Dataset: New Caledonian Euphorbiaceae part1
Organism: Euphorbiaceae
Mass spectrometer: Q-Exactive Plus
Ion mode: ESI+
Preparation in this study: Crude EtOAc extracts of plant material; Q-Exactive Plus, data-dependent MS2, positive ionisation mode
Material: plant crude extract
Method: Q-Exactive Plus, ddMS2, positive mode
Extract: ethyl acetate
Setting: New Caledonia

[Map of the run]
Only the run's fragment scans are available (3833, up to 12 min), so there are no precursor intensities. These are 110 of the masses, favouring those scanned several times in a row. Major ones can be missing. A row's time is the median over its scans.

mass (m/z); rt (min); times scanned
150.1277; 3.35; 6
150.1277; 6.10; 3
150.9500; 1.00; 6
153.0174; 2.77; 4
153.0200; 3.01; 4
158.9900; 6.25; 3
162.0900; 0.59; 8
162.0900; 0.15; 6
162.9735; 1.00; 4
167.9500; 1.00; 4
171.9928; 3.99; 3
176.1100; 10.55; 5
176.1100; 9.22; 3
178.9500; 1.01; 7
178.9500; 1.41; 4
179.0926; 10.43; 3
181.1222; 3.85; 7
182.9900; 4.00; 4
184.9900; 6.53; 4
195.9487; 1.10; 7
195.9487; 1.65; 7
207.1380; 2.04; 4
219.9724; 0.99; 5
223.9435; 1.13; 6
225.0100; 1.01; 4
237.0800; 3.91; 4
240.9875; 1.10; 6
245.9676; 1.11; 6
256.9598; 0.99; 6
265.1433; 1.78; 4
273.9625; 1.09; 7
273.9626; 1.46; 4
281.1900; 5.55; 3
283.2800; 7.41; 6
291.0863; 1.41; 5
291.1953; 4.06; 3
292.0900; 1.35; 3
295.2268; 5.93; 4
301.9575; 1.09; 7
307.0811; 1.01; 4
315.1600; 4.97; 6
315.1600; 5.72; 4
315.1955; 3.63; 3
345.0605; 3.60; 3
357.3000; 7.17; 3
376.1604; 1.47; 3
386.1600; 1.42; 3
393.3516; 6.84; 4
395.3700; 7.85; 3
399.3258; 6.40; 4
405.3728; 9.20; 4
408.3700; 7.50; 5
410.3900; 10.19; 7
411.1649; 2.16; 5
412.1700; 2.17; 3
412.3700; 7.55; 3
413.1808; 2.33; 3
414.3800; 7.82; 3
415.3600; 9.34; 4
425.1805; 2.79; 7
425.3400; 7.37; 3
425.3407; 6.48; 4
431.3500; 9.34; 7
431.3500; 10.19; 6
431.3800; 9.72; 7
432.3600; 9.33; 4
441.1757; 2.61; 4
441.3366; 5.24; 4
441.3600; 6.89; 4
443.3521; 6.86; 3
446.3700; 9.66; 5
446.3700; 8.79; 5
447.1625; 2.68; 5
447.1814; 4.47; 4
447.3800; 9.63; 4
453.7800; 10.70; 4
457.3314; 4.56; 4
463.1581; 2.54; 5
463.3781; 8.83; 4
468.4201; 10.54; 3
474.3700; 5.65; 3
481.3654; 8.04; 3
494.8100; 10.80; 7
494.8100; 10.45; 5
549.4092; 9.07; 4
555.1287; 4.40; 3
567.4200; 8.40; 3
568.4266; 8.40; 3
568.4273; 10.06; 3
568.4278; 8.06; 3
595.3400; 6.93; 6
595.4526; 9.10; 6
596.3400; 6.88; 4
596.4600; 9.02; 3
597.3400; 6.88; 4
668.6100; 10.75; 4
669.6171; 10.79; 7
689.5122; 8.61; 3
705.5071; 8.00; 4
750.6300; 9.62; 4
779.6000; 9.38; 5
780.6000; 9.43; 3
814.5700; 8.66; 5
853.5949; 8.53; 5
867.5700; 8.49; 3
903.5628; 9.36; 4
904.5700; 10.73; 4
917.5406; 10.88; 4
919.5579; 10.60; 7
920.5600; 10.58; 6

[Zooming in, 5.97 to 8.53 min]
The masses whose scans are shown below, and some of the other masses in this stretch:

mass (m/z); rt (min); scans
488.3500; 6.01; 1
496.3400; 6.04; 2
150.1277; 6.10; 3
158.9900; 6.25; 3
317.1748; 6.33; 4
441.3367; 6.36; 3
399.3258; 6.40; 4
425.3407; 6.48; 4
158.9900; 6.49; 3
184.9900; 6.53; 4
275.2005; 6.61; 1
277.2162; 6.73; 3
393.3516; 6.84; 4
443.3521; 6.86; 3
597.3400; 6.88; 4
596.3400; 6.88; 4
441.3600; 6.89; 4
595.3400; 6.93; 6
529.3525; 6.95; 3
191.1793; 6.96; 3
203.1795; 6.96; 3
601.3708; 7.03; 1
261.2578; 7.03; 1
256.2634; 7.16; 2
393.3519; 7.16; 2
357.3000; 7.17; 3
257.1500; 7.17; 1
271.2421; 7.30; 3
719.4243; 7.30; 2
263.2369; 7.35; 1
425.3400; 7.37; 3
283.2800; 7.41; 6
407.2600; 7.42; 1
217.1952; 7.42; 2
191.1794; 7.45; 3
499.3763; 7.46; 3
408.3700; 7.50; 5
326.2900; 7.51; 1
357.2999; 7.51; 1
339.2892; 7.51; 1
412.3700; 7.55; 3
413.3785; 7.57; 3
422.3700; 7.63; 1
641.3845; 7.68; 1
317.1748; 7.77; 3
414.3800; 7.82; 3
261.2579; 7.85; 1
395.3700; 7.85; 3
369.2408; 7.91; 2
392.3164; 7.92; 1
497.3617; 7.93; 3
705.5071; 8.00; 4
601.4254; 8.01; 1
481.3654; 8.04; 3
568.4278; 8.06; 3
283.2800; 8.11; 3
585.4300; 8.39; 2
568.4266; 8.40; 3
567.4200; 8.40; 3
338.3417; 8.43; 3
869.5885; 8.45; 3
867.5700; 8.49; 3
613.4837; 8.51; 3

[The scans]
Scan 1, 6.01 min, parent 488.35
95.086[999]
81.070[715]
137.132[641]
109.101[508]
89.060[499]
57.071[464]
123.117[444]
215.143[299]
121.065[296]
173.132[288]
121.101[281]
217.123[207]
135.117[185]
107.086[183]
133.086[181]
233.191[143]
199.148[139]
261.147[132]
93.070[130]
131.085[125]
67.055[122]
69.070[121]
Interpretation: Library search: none. No formula scored well. Fragments with one fitting formula: 173.132 C13H17+, 137.132 C10H17+, 123.117 C9H15+, 121.065 C8H9O+, 109.101 C8H13+, 107.086 C8H11+, 95.086 C7H11+, 93.070 C7H9+, 89.060 C4H9O2+, 81.070 C6H9+, 67.055 C5H7+. Possible markers: 89.060 (polyethylene glycol unit).

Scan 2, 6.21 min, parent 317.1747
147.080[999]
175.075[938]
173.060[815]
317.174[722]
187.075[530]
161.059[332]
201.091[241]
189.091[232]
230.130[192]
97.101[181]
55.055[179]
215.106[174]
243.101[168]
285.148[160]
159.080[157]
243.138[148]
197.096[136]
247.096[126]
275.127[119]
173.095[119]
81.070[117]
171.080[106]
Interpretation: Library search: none. No formula scored well. Fragments with one fitting formula: 147.080 C10H11O+, 97.101 C7H13+, 81.070 C6H9+.

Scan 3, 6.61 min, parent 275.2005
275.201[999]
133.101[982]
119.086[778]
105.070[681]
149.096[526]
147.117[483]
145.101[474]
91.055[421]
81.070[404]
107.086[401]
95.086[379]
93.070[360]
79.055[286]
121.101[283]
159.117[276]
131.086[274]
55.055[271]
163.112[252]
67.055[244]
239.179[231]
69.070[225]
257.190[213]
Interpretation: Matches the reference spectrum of FA 18:4;O: C18H28O3, ion [M+H-H2O]+.
Peak formulas, by exact mass:
  55.055 C4H7+
  67.055 C5H7+
  69.070 C5H9+
  79.055 C6H7+
  81.070 C6H9+
  91.055 C7H7+
  93.070 C7H9+
  95.086 C7H11+
  105.070 C8H9+
  107.086 C8H11+
  119.086 C9H11+
  131.086 C10H11+
  145.101 C11H13+
  149.096 C10H13O+
  159.117 C12H15+
  163.112 C11H15O+
  257.190 C18H25O+ (H2O lost)
  275.201 C18H27O2+ precursor

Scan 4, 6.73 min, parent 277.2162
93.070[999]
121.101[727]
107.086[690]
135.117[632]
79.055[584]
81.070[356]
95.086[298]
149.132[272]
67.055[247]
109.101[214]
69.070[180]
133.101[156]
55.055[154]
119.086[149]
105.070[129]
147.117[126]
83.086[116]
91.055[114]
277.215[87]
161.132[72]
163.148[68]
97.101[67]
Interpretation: FA 18:3;O, C18H30O3, [M+H-H2O]+ (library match). The places of the oxygens and of any double bond are not determined.
Peak formulas, by exact mass:
  55.055 C4H7+
  67.055 C5H7+
  69.070 C5H9+
  79.055 C6H7+
  81.070 C6H9+
  83.086 C6H11+
  91.055 C7H7+
  93.070 C7H9+
  95.086 C7H11+
  97.101 C7H13+
  105.070 C8H9+
  107.086 C8H11+
  109.101 C8H13+
  119.086 C9H11+
  149.132 C11H17+
  161.132 C12H17+
  163.148 C12H19+
  277.215 C18H29O2+ precursor

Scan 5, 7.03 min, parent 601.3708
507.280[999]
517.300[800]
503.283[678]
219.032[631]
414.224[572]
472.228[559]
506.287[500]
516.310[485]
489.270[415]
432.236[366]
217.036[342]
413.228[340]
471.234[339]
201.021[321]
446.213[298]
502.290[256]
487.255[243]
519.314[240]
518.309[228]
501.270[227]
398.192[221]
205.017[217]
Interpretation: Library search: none. No formula scored well.

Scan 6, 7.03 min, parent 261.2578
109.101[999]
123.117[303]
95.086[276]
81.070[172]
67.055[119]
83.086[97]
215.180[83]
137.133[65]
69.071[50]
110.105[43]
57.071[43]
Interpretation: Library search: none. No formula scored well. Fragments with one fitting formula: 137.133 C10H17+, 123.117 C9H15+, 109.101 C8H13+, 95.086 C7H11+, 83.086 C6H11+, 81.070 C6H9+.

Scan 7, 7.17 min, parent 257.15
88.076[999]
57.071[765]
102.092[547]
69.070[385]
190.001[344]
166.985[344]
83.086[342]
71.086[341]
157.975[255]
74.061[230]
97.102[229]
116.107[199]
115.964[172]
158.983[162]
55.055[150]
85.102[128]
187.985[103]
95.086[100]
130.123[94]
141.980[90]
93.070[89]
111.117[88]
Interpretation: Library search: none. No formula scored well. Fragments with one fitting formula: 130.123 C7H16NO+, 116.107 C6H14NO+, 111.117 C8H15+, 102.092 C5H12NO+, 97.102 C7H13+, 95.086 C7H11+, 93.070 C7H9+, 88.076 C4H10NO+, 85.102 C6H13+, 83.086 C6H11+.

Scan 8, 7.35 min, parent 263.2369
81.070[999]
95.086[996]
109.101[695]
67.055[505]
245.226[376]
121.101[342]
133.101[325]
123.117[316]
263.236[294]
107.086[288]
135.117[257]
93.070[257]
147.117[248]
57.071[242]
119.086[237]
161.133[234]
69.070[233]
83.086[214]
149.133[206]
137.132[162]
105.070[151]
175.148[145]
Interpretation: [M+H]+, C18H30O, CC(C)(C)c1cc(C(C)(C)C)c(O)c(C(C)(C)C)c1, 2,4,6-Tri-tert-butylphenol [level 2].
Peak formulas, by exact mass:
  57.071 C4H9+
  67.055 C5H7+
  69.070 C5H9+
  81.070 C6H9+
  83.086 C6H11+
  93.070 C7H9+
  95.086 C7H11+
  105.070 C8H9+
  107.086 C8H11+
  109.101 C8H13+
  119.086 C9H11+
  123.117 C9H15+
  149.133 C11H17+
  161.133 C12H17+
  175.148 C13H19+ (C5H12O lost)
  245.226 C18H29+ (H2O lost)
  263.236 C18H31O+ precursor

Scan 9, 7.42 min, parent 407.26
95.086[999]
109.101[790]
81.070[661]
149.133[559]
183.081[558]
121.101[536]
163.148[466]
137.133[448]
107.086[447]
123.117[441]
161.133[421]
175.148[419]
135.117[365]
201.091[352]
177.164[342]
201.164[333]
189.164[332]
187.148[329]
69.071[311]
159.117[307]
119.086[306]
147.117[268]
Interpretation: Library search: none. No formula scored well. Fragments with one fitting formula: 163.148 C12H19+, 161.133 C12H17+, 159.117 C12H15+, 149.133 C11H17+, 137.133 C10H17+, 123.117 C9H15+, 119.086 C9H11+, 109.101 C8H13+, 107.086 C8H11+, 95.086 C7H11+, 81.070 C6H9+.

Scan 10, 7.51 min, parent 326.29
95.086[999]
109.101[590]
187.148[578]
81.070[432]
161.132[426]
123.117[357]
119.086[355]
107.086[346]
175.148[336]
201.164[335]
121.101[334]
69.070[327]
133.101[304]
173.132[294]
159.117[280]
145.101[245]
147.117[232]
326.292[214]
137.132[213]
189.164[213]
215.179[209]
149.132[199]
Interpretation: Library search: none. No formula scored well. Fragments with one fitting formula: 123.117 C9H15+, 119.086 C9H11+, 109.101 C8H13+, 107.086 C8H11+, 95.086 C7H11+, 81.070 C6H9+, 69.070 C5H9+.

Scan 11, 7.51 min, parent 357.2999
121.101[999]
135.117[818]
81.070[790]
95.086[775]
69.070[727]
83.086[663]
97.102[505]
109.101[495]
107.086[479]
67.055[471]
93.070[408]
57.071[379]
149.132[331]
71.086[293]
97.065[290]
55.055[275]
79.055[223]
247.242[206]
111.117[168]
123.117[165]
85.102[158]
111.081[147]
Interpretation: Lipid MG 18:1 (C21H40O4, [M+H]+), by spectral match. The chain is known only by its carbons and double bonds.
Peak formulas, by exact mass:
  55.055 C4H7+
  57.071 C4H9+
  67.055 C5H7+
  69.070 C5H9+
  71.086 C5H11+
  79.055 C6H7+
  81.070 C6H9+
  83.086 C6H11+
  85.102 C6H13+
  93.070 C7H9+
  95.086 C7H11+
  97.065 C6H9O+
  97.102 C7H13+
  107.086 C8H11+
  109.101 C8H13+
  111.081 C7H11O+
  111.117 C8H15+
  123.117 C9H15+
  149.132 C11H17+
  247.242 C18H31+

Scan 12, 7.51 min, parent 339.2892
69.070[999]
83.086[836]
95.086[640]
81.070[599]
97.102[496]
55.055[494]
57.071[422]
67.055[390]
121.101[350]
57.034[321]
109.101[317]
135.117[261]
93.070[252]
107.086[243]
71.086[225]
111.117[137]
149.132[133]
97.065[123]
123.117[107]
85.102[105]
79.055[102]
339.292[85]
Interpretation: Elutes with scan 11, and together they fit one molecule, C21H40O4, as [M+H]+ there and [M+H-H2O]+ here. Lipid MG 18:1 (C21H40O4, [M+H-H2O]+), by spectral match. The chain is known only by its carbons and double bonds.
Peak formulas, by exact mass:
  55.055 C4H7+
  57.034 C3H5O+
  57.071 C4H9+
  67.055 C5H7+
  69.070 C5H9+
  71.086 C5H11+
  79.055 C6H7+
  81.070 C6H9+
  83.086 C6H11+
  85.102 C6H13+
  93.070 C7H9+
  95.086 C7H11+
  97.065 C6H9O+
  97.102 C7H13+
  107.086 C8H11+
  109.101 C8H13+
  111.117 C8H15+
  123.117 C9H15+
  149.132 C11H17+
  339.292 C21H39O3+ precursor

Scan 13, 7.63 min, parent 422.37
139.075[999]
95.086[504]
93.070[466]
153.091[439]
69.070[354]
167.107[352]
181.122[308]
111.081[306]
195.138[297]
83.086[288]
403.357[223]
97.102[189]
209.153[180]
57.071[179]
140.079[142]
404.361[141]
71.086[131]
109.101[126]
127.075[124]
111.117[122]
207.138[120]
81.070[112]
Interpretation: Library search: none. No formula scored well. Fragments with one fitting formula: 127.075 C7H11O2+, 111.117 C8H15+, 111.081 C7H11O+, 109.101 C8H13+, 97.102 C7H13+, 95.086 C7H11+, 93.070 C7H9+, 83.086 C6H11+, 81.070 C6H9+.

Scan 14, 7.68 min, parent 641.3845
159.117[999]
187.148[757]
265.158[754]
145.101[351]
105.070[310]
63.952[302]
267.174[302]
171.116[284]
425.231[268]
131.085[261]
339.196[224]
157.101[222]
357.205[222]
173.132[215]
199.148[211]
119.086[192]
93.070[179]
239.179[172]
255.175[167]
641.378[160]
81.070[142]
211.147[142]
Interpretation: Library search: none. No formula scored well. Fragments with one fitting formula: 173.132 C13H17+, 159.117 C12H15+, 157.101 C12H13+, 145.101 C11H13+, 131.085 C10H11+, 119.086 C9H11+, 105.070 C8H9+, 93.070 C7H9+, 81.070 C6H9+.

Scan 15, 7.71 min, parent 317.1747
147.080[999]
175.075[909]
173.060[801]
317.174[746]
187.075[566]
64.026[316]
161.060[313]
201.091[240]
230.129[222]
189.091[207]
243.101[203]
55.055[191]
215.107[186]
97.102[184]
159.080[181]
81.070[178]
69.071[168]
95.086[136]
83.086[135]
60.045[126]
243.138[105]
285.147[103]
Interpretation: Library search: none. No formula scored well. Fragments with one fitting formula: 97.102 C7H13+, 95.086 C7H11+, 83.086 C6H11+, 81.070 C6H9+.

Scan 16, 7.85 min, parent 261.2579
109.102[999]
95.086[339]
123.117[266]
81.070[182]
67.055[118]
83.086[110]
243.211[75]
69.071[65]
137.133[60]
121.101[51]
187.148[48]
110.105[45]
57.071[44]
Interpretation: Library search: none. No formula scored well. Fragments with one fitting formula: 137.133 C10H17+, 123.117 C9H15+, 109.102 C8H13+, 95.086 C7H11+.

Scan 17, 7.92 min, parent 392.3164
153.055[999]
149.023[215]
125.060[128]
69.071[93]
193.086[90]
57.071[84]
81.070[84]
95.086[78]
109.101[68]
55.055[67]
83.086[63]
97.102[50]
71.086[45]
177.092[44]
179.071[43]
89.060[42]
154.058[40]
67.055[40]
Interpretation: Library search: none. No formula scored well. Fragments with one fitting formula: 153.055 C8H9O3+, 125.060 C7H9O2+, 109.101 C8H13+, 95.086 C7H11+, 83.086 C6H11+, 81.070 C6H9+.

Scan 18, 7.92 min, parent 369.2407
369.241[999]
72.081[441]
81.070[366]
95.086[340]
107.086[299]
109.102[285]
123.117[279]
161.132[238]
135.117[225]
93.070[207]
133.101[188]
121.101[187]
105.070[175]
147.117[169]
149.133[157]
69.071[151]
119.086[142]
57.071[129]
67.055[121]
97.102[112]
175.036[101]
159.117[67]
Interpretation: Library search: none. No formula scored well. Fragments with one fitting formula: 161.132 C12H17+, 159.117 C12H15+, 149.133 C11H17+, 123.117 C9H15+, 119.086 C9H11+, 109.102 C8H13+, 107.086 C8H11+, 105.070 C8H9+, 95.086 C7H11+, 93.070 C7H9+, 81.070 C6H9+.

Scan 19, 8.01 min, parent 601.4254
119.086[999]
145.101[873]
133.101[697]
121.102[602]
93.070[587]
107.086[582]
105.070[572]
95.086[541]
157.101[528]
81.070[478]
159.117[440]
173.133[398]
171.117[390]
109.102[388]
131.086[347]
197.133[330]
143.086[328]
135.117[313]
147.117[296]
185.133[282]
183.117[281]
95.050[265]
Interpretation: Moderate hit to Nostoxanthin, CC(C=CC=C(C)C=CC1=C(C)CC(O)C(O)C1(C)C)=CC=CC=C(C)C=CC=C(C)C=CC1=C(C)CC(O)C(O)C1(C)C; C40H56O4 as [M+H]+. The formula is firmer than the structure.
Peak formulas, by exact mass:
  93.070 C7H9+
  95.086 C7H11+
  105.070 C8H9+
  107.086 C8H11+
  109.102 C8H13+
  119.086 C9H11+
  131.086 C10H11+
  143.086 C11H11+
  145.101 C11H13+
  157.101 C12H13+
  159.117 C12H15+
  171.117 C13H15+
  173.133 C13H17+
  183.117 C14H15+
  185.133 C14H17+
  197.133 C15H17+

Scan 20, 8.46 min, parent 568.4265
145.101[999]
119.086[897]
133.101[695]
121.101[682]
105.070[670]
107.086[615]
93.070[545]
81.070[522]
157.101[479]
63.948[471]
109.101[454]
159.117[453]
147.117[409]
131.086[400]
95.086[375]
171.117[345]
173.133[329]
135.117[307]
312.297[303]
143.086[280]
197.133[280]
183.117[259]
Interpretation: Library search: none. No formula scored well. Fragments with one fitting formula: 173.133 C13H17+, 171.117 C13H15+, 159.117 C12H15+, 157.101 C12H13+, 145.101 C11H13+, 143.086 C11H11+, 131.086 C10H11+, 119.086 C9H11+, 109.101 C8H13+, 107.086 C8H11+, 105.070 C8H9+, 95.086 C7H11+, 93.070 C7H9+, 81.070 C6H9+.

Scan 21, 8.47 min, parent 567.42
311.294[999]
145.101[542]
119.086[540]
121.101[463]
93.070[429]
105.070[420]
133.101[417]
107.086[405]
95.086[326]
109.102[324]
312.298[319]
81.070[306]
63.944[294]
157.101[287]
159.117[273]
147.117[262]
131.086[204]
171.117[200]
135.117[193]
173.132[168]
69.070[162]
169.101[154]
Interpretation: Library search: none. No formula scored well. Fragments with one fitting formula: 173.132 C13H17+, 171.117 C13H15+, 169.101 C13H13+, 159.117 C12H15+, 157.101 C12H13+, 145.101 C11H13+, 131.086 C10H11+, 119.086 C9H11+, 109.102 C8H13+, 107.086 C8H11+, 105.070 C8H9+, 95.086 C7H11+, 93.070 C7H9+, 81.070 C6H9+, 69.070 C5H9+.

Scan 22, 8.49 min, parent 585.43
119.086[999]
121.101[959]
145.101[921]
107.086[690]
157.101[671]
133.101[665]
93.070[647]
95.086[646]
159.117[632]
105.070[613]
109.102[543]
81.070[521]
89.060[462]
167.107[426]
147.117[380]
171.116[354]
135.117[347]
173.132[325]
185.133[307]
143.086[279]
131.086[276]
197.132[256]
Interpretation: Level 3: C40H56O3 | [M+H]+ | Antheraxanthin or isomer | CC(C=CC=C(C)C=CC1=C(C)CC(O)CC1(C)C)=CC=CC=C(C)C=CC=C(C)C=CC12OC1(C)CC(O)CC2(C)C.
Peak formulas, by exact mass:
  93.070 C7H9+
  95.086 C7H11+
  105.070 C8H9+
  107.086 C8H11+
  109.102 C8H13+
  119.086 C9H11+
  131.086 C10H11+
  143.086 C11H11+
  145.101 C11H13+
  157.101 C12H13+
  159.117 C12H15+
  171.116 C13H15+
  173.132 C13H17+
  185.133 C14H17+
  197.132 C15H17+

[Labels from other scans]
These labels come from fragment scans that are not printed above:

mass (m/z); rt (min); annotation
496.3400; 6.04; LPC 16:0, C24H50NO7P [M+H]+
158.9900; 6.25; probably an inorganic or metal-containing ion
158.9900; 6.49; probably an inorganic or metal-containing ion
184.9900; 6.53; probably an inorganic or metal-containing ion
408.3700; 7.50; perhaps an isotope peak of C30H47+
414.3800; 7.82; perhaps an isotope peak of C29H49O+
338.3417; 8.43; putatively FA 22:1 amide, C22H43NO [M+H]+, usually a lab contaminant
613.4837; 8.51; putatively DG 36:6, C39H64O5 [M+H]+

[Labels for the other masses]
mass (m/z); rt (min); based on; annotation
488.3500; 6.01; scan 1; unlabelled
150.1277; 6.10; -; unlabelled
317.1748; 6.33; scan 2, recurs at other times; unlabelled (perhaps background, or a peak's tail)
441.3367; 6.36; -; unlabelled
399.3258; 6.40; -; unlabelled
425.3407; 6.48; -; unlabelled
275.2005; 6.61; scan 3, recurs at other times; putatively FA 18:4;O, C18H28O3 [M+H-H2O]+ (perhaps background, or a peak's tail)
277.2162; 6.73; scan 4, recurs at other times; putatively FA 18:3;O, C18H30O3 [M+H-H2O]+ (perhaps background, or a peak's tail)
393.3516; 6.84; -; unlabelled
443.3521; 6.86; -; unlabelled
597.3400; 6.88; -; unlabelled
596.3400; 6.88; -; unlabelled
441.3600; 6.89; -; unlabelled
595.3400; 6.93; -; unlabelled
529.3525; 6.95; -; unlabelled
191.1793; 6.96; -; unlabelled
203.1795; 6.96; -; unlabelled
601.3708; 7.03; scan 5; unlabelled
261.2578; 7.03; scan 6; unlabelled
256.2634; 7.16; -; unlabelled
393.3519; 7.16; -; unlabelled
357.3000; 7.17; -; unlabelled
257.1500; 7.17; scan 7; unlabelled
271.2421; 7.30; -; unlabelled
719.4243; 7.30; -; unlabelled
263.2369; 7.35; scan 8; putatively 2,4,6-Tri-tert-butylphenol, C18H30O [M+H]+, usually a lab contaminant
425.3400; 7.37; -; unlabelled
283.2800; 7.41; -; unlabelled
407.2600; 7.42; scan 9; unlabelled
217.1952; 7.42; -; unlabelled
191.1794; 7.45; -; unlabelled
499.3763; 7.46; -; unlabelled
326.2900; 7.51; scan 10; unlabelled
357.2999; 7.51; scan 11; putatively MG 18:1, C21H40O4 [M+H]+
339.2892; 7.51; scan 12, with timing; probably [M+H-H2O]+ of the molecule that gives 357.2999 (putatively MG 18:1)
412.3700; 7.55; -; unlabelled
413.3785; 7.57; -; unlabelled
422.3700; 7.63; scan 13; unlabelled
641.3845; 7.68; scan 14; unlabelled
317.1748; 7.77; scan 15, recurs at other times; unlabelled (perhaps background, or a peak's tail)
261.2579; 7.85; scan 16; unlabelled
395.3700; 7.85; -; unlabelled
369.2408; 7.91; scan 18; unlabelled
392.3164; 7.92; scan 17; unlabelled
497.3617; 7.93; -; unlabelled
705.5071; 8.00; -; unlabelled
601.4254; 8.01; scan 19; tentatively Nostoxanthin or an isomer, C40H56O4 [M+H]+
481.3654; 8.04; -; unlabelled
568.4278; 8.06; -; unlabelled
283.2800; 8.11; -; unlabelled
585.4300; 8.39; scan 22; tentatively Antheraxanthin or an isomer, C40H56O3 [M+H]+
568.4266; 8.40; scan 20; unlabelled
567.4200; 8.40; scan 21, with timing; probably [M+H-H2O]+ of the molecule that gives 585.4300 (tentatively Antheraxanthin or an isomer)
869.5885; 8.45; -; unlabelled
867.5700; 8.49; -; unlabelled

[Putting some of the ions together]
- At 7.51 min, 2 masses probably come from one molecule, putatively MG 18:1 (C21H40O4): 357.2999 [M+H]+ and 339.2892 [M+H-H2O]+.
- At 8.39 min, 2 masses probably come from one molecule, tentatively Antheraxanthin or an isomer (C40H56O3): 585.4300 [M+H]+ and 567.4200 [M+H-H2O]+.